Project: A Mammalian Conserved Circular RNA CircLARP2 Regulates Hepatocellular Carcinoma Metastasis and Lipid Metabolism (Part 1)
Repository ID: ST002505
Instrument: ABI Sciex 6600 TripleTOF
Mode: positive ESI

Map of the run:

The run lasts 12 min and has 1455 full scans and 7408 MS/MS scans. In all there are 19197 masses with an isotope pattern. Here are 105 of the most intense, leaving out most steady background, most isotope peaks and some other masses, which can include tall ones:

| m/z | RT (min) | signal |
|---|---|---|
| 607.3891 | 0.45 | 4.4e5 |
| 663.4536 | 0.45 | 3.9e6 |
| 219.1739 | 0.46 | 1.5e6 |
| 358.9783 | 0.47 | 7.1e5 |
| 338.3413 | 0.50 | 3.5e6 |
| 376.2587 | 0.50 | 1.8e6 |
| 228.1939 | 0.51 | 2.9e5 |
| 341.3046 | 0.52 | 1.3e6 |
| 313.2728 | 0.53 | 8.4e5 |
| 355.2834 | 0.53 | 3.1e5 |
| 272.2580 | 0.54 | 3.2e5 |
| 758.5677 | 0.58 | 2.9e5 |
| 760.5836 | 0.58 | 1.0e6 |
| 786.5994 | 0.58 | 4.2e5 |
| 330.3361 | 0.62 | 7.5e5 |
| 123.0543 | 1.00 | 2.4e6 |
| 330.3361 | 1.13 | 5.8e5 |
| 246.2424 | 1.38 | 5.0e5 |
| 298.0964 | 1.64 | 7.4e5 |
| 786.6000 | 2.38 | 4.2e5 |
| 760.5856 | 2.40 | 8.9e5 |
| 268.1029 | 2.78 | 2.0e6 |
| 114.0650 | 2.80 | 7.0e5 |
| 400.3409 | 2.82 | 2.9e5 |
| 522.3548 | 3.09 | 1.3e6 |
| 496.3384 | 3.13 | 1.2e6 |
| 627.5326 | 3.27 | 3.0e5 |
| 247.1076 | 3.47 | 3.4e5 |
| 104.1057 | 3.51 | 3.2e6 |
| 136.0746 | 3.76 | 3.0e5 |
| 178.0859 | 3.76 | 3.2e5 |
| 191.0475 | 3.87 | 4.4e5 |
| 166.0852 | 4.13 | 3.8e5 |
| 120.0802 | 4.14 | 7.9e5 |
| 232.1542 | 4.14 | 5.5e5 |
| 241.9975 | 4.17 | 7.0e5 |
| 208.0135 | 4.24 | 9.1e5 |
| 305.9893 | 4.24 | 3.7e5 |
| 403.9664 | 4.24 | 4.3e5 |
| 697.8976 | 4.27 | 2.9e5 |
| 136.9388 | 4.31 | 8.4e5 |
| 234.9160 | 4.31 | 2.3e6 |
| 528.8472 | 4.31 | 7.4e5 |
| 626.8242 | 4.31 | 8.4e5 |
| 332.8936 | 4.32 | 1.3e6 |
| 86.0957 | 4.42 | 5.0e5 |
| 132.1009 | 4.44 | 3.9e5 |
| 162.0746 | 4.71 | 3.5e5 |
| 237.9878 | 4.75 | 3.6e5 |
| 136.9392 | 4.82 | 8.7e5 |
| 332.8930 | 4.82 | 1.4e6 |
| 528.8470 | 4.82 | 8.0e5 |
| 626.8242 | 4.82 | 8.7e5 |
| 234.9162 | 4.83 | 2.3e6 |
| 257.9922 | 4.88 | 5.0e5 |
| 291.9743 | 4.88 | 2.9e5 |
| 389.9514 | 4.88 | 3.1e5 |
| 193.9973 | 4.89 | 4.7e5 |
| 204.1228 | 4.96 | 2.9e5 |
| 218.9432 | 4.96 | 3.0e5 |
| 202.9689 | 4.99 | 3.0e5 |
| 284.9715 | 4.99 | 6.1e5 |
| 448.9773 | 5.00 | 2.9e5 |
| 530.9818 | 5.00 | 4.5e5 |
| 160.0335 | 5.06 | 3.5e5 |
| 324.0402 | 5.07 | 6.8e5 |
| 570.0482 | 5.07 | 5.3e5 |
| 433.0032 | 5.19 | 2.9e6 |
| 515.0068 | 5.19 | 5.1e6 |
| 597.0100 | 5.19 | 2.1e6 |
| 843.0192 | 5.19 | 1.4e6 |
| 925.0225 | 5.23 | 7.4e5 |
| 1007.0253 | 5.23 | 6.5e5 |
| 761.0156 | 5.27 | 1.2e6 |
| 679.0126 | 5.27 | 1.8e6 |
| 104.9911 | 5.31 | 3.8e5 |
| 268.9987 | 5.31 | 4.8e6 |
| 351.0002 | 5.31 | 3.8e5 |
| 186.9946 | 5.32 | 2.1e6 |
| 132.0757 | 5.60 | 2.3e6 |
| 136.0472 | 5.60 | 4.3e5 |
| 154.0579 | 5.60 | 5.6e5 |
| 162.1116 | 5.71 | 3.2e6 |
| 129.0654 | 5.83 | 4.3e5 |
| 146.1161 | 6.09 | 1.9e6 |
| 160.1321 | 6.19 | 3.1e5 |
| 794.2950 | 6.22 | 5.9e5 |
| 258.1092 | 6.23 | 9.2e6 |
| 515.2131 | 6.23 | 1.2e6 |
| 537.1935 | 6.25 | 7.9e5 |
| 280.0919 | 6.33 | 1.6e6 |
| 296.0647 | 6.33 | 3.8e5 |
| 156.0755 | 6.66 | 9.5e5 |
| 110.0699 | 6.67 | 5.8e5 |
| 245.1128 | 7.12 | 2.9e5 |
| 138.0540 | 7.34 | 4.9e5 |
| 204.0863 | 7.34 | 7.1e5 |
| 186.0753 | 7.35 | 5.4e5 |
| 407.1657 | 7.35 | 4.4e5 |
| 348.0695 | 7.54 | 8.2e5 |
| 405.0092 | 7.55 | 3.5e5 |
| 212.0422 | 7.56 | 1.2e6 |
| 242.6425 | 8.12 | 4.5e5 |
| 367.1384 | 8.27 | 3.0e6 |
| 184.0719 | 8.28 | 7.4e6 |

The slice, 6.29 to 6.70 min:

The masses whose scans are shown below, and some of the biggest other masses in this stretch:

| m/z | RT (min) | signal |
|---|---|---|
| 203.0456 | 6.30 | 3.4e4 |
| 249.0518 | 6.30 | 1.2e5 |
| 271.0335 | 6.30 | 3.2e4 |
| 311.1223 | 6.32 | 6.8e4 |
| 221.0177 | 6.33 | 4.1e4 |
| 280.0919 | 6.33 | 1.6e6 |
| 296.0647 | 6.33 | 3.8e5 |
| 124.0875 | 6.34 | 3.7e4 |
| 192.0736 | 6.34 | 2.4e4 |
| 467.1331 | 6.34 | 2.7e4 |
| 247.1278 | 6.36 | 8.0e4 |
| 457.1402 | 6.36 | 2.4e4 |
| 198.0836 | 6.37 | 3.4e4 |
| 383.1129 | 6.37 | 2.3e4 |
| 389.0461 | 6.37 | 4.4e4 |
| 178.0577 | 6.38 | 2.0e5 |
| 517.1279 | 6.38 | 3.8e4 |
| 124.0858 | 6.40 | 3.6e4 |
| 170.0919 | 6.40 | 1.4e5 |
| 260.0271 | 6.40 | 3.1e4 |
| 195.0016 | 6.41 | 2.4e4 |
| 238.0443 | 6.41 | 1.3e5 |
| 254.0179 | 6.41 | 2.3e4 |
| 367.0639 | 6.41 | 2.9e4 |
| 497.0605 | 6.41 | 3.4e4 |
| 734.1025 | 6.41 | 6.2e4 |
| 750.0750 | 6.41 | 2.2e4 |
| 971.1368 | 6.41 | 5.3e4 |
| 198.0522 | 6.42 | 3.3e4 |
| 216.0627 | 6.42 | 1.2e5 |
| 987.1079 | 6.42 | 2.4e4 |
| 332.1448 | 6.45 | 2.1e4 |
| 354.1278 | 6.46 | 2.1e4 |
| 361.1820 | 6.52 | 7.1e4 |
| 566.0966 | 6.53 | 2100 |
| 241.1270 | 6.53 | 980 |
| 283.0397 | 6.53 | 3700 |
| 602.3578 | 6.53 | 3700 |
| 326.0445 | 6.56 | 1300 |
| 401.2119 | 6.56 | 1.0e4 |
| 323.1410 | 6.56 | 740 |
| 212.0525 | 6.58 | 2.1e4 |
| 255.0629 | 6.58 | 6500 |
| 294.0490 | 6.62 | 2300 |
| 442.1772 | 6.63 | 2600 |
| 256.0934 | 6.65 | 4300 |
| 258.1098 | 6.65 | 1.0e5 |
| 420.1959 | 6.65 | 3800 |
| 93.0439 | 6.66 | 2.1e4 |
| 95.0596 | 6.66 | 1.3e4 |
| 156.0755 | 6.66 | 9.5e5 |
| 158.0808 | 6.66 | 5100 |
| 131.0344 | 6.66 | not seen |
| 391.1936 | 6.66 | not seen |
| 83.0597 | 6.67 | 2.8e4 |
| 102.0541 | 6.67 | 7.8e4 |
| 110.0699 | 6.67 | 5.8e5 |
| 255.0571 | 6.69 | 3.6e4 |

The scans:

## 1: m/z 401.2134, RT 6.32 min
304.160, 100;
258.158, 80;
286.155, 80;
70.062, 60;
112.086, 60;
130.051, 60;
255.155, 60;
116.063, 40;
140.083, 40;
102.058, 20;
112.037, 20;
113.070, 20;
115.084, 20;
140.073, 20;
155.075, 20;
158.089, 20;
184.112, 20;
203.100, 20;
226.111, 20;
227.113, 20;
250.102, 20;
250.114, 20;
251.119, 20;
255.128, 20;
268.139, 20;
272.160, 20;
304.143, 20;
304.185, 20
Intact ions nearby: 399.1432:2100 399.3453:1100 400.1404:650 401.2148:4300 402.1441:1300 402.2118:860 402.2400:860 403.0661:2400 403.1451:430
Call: Mass differences fit C6H10O4 to 255.155. No formula scored well. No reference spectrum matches.

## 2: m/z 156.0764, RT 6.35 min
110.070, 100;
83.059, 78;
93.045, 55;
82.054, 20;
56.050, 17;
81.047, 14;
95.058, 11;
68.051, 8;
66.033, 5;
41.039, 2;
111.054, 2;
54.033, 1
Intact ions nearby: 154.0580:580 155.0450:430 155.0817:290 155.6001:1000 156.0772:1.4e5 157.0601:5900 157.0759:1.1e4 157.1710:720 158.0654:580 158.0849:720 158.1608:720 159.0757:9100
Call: histidine, C6H9N3O2, [M+H]+, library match (level 2). SMILES c1ncc(CC(N)C(=O)O)[nH]1. Compound class: Organic acids and derivatives > Carboxylic acids and derivatives.
Assigned peaks: 54.033: C3H4N+; 56.050: C3H6N+; 66.033: C4H4N+; 83.059: C4H7N2+; 93.045: C5H5N2+; 110.070: C5H8N3+ histidine immonium

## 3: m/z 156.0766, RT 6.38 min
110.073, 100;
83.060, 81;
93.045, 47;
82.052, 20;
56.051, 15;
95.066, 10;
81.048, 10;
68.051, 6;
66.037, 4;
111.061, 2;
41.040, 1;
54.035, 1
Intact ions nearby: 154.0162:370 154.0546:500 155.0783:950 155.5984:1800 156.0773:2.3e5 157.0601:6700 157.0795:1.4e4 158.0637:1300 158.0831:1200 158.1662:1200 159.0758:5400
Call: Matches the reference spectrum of histidine. Formula C6H9N3O2, ion [M+H]+, structure NC(Cc1cnc[nH]1)C(=O)O. Belongs to Organic acids and derivatives > Carboxylic acids and derivatives.
Assigned peaks: 41.040: C3H5+; 54.035: C3H4N+; 56.051: C3H6N+; 83.060: C4H7N2+; 93.045: C5H5N2+

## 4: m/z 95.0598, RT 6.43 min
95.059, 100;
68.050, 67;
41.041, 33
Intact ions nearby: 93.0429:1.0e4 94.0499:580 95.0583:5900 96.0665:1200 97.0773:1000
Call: C5H7N2+; most likely C5H6N2 as [M+H]+. No structure assigned. A better scan would help confirm this. Estimated probability 0.85.
Assigned peaks: 68.050: C4H6N+; 95.059: C5H7N2+ precursor

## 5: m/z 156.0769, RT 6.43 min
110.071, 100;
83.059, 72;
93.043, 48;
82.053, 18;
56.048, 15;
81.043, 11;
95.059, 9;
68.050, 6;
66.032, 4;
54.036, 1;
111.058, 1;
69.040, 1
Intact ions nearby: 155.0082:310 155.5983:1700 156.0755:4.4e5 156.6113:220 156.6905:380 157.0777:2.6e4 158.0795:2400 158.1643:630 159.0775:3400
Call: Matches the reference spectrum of histidine. Formula C6H9N3O2, ion [M+H]+, structure NC(Cc1cnc[nH]1)C(=O)O. Belongs to Organic acids and derivatives / Carboxylic acids and derivatives.
Assigned peaks: 68.050: C4H6N+; 83.059: C4H7N2+; 93.043: C5H5N2+; 95.059: C5H7N2+; 110.071: C5H8N3+ histidine immonium

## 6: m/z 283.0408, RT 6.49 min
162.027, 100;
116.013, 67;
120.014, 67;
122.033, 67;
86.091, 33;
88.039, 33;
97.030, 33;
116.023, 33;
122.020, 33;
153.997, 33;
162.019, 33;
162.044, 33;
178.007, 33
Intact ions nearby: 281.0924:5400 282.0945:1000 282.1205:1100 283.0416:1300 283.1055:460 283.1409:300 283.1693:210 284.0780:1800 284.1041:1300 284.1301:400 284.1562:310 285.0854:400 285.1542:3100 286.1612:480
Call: [M+H]+ of C8H14N2O5S2; best candidate, uncertain: n-monoacetylcystine, CC(=O)NC(CSSCC(N)C(=O)O)C(=O)O. Estimated probability 0.53. Likely class: Carboxylic acids and derivatives. A better scan would help confirm this.
Structure candidates for C8H14N2O5S2 [M+H]+, most likely first: n-monoacetylcystine, CC(=O)NC(CSSCC(N)C(=O)O)C(=O)O (53%); other (47%)
Assigned peaks: 88.039: C3H6NO2+

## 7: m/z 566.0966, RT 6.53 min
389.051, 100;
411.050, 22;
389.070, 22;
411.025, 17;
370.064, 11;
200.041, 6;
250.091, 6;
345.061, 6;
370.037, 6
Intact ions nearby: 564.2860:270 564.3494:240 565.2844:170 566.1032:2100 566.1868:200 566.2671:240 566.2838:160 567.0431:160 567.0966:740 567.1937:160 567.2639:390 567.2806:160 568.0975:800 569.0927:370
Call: Ranked ion formulas (unconfirmed): C20H24NO18+, score 0.16. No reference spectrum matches.

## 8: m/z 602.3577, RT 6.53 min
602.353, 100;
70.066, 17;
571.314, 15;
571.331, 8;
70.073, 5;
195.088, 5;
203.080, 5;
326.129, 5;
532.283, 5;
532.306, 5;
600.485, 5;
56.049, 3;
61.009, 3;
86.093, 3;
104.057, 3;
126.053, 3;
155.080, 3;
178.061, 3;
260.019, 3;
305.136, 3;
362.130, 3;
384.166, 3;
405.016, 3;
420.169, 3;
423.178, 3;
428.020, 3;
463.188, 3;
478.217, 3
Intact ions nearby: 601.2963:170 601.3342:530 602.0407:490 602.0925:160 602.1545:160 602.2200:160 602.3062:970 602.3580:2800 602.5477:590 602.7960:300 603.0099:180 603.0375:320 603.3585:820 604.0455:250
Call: Mass differences fit CH5N to 571.314. Small ions: 70.066 C4H8N+, 56.049 C3H6N+. Often a marker: 70.066 (proline immonium); isomers are possible. No formula scored well. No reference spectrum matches. The spectrum may be mixed.

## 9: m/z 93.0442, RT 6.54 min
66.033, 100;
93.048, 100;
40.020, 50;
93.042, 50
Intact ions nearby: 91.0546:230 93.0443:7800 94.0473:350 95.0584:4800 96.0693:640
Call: Appears at about the same time as scan 2, whose fragments include this mass, so it may be a piece broken off in the ion source. Without that clue: C5H5N2+; most likely C5H4N2 as [M+H]+. No structure assigned. A better scan would help confirm this. Estimated probability 0.80.
Assigned peaks: 66.033: C4H4N+

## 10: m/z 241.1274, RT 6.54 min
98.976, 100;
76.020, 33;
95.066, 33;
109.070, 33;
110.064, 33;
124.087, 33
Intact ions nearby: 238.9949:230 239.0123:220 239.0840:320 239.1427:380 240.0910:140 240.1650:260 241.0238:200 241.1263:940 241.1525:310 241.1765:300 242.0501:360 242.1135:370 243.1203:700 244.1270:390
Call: Best ion formula, uncertain: C10H17N4O3+. A better scan would help confirm this. Much of the strong signal is not assigned to this ion. The spectrum may be mixed.

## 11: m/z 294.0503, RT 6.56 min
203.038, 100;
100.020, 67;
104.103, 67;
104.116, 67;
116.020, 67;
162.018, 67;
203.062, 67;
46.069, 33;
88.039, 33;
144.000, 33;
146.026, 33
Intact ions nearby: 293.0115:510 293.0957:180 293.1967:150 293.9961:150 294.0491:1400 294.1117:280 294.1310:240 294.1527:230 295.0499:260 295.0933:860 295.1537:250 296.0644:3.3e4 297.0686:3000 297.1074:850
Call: Best ion formula, uncertain: C8H18KNO6P+. This ion alone may not settle the call. Much of the strong signal is not assigned to this ion.

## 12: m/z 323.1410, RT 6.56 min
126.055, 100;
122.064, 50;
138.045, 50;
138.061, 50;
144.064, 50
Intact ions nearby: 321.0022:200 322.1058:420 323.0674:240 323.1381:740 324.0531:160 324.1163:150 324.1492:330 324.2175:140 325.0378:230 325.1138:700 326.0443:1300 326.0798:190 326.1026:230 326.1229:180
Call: The ion is C12H23N2O8+. A better scan would help confirm this. Estimated probability 0.94.
Assigned peaks: 126.055: C6H8NO2+; 144.064: C6H10NO3+

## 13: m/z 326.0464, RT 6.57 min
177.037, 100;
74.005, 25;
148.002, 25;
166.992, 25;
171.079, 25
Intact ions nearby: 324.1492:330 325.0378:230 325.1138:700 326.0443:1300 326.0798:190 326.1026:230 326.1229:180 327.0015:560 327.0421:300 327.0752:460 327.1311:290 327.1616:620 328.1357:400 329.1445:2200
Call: No formula scored well. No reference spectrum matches.

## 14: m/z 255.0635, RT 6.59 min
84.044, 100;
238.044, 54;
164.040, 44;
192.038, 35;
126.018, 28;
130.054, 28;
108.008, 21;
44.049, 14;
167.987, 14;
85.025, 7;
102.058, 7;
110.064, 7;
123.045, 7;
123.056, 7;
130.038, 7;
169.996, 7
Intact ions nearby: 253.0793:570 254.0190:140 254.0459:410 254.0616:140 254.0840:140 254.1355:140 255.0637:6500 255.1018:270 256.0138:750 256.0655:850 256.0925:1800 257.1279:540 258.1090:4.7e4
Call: C7H15N2O6S+; most likely C7H14N2O6S as [M+H]+. No structure assigned. Estimated probability 0.74. Likely class: Carboxylic acids and derivatives.
Structure candidates for C7H14N2O6S [M+H]+, most likely first: Glutaurine, NC(CCC(=O)NCCS(=O)(=O)O)C(=O)O (38%); 5-amino-5-oxo-2-(2-sulfoethylamino)pentanoic acid, NC(=O)CCC(NCCS(=O)(=O)O)C(=O)O (4%); 4-amino-5-oxo-5-(2-sulfoethylamino)pentanoic acid, NC(CCC(=O)O)C(=O)NCCS(=O)(=O)O (4%); other (54%)
Assigned peaks: 44.049: C2H6N+; 84.044: C4H6NO+; 123.056: C6H7N2O+; 126.018: C5H4NO3+

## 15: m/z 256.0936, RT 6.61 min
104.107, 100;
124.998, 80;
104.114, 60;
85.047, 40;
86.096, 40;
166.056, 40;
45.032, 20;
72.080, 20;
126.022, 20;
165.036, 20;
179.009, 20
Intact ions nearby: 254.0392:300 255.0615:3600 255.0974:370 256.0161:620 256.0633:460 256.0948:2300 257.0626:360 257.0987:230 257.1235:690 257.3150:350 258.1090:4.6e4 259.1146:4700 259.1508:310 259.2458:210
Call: The ion is C8H19NO6P+. A better scan would help confirm this. Estimated probability 0.94.
Structure candidates for C8H18NO6P [M+H]+, most likely first: C[N+](C)(C)CCOP(=O)([O-])OCC(=O)CO (in silico) (9%); CC(OP(=O)([O-])OCC[N+](C)(C)C)C(=O)O (in silico) (3%); other (88%)
Assigned peaks: 45.032: C2H5O+; 72.080: C4H10N+; 86.096: C5H12N+; 104.107: C5H14NO+; 124.998: C2H6O4P+; 179.009: C5H8O5P+

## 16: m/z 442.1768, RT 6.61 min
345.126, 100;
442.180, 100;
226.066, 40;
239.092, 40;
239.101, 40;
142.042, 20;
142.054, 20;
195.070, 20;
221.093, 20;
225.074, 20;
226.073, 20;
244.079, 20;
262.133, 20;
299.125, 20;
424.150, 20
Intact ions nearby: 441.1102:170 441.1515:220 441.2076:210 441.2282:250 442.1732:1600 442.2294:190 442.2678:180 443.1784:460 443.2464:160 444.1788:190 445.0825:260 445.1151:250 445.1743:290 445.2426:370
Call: Best ion formula, uncertain: C17H29N3NaO9+. This ion alone may not settle the call. Estimated probability 0.71.
Assigned peaks: 239.092: C12H15O5+; 442.180: C17H29N3NaO9+ precursor

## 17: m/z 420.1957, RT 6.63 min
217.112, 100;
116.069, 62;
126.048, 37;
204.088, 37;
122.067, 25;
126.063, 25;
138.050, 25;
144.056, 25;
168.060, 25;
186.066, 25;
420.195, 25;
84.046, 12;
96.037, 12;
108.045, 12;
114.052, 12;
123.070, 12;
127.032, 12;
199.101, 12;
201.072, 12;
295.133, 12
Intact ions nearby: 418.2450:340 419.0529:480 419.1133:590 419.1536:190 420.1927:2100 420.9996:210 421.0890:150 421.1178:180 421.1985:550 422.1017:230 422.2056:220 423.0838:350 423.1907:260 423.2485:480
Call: The ion is C17H30N3O9+. A better scan would help confirm this.

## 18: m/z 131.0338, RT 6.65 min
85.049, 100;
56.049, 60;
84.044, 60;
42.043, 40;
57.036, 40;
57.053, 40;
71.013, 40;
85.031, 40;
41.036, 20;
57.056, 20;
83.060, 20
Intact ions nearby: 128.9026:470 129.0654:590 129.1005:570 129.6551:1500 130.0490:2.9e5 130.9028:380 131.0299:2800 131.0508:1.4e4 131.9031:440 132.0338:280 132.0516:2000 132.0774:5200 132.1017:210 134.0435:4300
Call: The ion is C5H7O4+. This ion alone may not settle the call. Much of the strong signal is not assigned to this ion.

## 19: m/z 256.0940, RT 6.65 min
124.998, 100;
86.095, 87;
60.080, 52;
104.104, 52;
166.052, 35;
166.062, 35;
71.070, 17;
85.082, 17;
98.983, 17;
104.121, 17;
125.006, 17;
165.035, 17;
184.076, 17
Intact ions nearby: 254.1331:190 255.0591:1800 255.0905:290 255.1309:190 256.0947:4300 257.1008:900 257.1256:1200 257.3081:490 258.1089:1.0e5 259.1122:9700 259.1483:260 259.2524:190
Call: The ion is C8H19NO6P+. A better scan would help confirm this. Much of the strong signal is not assigned to this ion.

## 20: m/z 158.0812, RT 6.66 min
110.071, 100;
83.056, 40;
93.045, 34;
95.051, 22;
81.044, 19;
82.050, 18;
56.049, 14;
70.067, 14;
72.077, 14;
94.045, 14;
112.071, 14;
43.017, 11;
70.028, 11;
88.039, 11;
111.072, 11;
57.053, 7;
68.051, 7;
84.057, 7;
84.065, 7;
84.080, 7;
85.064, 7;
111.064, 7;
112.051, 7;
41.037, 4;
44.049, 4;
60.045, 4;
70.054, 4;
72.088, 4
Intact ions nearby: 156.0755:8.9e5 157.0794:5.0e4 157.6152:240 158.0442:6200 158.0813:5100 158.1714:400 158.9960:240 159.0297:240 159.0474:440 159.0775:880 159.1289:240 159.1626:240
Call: Best ion formula, uncertain: C7H12NO3+. This ion alone may not settle the call. The spectrum may be mixed.

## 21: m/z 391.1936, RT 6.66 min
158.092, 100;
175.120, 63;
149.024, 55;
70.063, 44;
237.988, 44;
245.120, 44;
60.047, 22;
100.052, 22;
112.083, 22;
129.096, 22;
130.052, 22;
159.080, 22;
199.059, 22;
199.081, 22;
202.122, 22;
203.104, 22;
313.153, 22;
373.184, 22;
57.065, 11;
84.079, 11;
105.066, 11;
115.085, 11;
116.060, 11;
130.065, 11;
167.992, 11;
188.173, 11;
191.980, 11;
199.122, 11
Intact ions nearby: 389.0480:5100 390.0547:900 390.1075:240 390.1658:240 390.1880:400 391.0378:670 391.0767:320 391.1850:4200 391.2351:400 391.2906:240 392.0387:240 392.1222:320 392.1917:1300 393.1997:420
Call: Mass differences fit H2O to 373.184. Small ions: 130.065 C9H8N+, 115.085 C5H11N2O+. No formula scored well. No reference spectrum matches.

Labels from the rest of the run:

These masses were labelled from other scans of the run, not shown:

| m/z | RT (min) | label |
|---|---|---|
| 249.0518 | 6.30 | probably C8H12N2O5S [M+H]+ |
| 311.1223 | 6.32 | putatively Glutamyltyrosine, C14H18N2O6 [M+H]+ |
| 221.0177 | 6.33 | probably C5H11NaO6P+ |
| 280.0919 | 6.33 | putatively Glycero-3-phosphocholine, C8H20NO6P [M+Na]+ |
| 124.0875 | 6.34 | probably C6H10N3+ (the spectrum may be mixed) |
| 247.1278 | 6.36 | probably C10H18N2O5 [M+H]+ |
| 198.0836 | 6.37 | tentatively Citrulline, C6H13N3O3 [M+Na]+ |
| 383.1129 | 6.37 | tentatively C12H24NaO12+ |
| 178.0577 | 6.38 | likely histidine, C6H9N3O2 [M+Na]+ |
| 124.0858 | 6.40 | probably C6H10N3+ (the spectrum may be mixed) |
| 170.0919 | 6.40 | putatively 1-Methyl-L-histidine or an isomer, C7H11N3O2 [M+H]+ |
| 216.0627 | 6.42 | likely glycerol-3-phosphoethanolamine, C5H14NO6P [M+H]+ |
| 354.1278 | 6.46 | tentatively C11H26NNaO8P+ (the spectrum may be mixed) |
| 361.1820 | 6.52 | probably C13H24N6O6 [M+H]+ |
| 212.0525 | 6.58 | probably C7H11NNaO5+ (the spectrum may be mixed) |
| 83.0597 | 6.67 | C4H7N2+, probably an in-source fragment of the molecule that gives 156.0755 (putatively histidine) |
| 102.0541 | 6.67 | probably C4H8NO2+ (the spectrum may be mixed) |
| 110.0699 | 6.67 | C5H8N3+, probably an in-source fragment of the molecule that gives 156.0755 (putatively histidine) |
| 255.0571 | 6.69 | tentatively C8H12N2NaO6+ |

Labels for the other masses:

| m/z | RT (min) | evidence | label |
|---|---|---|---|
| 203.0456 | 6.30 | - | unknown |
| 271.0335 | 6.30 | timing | probably [M+Na]+ of the molecule that gives 249.0518 (C8H12N2O5S) |
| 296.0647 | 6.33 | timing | probably [M+K]+ of the molecule that gives 280.0919 (putatively Glycero-3-phosphocholine) |
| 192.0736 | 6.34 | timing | probably [M+Na]+ of the molecule that gives 170.0919 (putatively 1-Methyl-L-histidine or an isomer) |
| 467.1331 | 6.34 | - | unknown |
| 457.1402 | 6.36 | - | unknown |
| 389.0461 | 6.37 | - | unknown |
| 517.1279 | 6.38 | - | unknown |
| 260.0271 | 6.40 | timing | probably [M+2Na-H]+ of the molecule that gives 216.0627 (likely glycerol-3-phosphoethanolamine) |
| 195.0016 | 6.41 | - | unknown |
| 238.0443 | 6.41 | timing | probably [M+Na]+ of the molecule that gives 216.0627 (likely glycerol-3-phosphoethanolamine) |
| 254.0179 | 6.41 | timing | probably [M+K]+ of the molecule that gives 216.0627 (likely glycerol-3-phosphoethanolamine) |
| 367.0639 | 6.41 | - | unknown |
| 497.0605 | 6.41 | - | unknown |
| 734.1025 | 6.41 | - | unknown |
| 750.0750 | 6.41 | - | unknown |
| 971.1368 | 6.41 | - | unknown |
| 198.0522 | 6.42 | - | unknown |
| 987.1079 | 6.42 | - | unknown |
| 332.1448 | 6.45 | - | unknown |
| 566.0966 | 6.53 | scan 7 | unknown |
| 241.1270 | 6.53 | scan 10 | tentatively C10H17N4O3+ (the spectrum may be mixed) |
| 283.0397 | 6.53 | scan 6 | tentatively n-monoacetylcystine, C8H14N2O5S2 [M+H]+ |
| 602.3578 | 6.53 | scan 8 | unknown |
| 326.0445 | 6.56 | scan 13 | unknown |
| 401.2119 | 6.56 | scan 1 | unknown |
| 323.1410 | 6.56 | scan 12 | probably C12H23N2O8+ |
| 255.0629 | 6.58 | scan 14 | probably C7H14N2O6S [M+H]+ |
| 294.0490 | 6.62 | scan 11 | tentatively C8H18KNO6P+ (the spectrum may be mixed) |
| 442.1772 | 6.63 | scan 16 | tentatively C17H29N3NaO9+ |
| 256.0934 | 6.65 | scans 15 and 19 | probably C8H19NO6P+ |
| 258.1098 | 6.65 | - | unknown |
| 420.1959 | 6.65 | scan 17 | probably C17H30N3O9+ |
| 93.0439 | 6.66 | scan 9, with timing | C5H5N2+, probably an in-source fragment of the molecule that gives 156.0755 (putatively histidine) |
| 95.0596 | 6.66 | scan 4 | probably C5H6N2 [M+H]+ |
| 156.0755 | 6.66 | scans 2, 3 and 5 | putatively histidine, C6H9N3O2 [M+H]+ |
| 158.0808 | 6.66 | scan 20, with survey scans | probably an isotope peak of 156.0755, and not the ion that its scan alone suggests |
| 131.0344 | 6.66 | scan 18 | probably C5H7O4+ (the spectrum may be mixed) (not in the survey scan, so doubtful) |
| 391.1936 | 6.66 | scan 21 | unknown |

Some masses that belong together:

- At 6.30 min, 2 masses probably come from one molecule, C8H12N2O5S: 249.0518 [M+H]+ and 271.0335 [M+Na]+.
- At 6.33 min, 2 masses probably come from one molecule, putatively Glycero-3-phosphocholine (C8H20NO6P): 280.0919 [M+Na]+ and 296.0647 [M+K]+.
- At 6.40 min, 2 masses probably come from one molecule, putatively 1-Methyl-L-histidine or an isomer (C7H11N3O2): 170.0919 [M+H]+ and 192.0736 [M+Na]+.
- At 6.42 min, 4 masses probably come from one molecule, likely glycerol-3-phosphoethanolamine (C5H14NO6P): 216.0627 [M+H]+, 238.0443 [M+Na]+, 254.0179 [M+K]+ and 260.0271 [M+2Na-H]+.
- At 6.66 min, 4 masses probably come from one molecule, putatively histidine (C6H9N3O2): 156.0755 [M+H]+, 83.0597 fragment, 93.0439 fragment and 110.0699 fragment.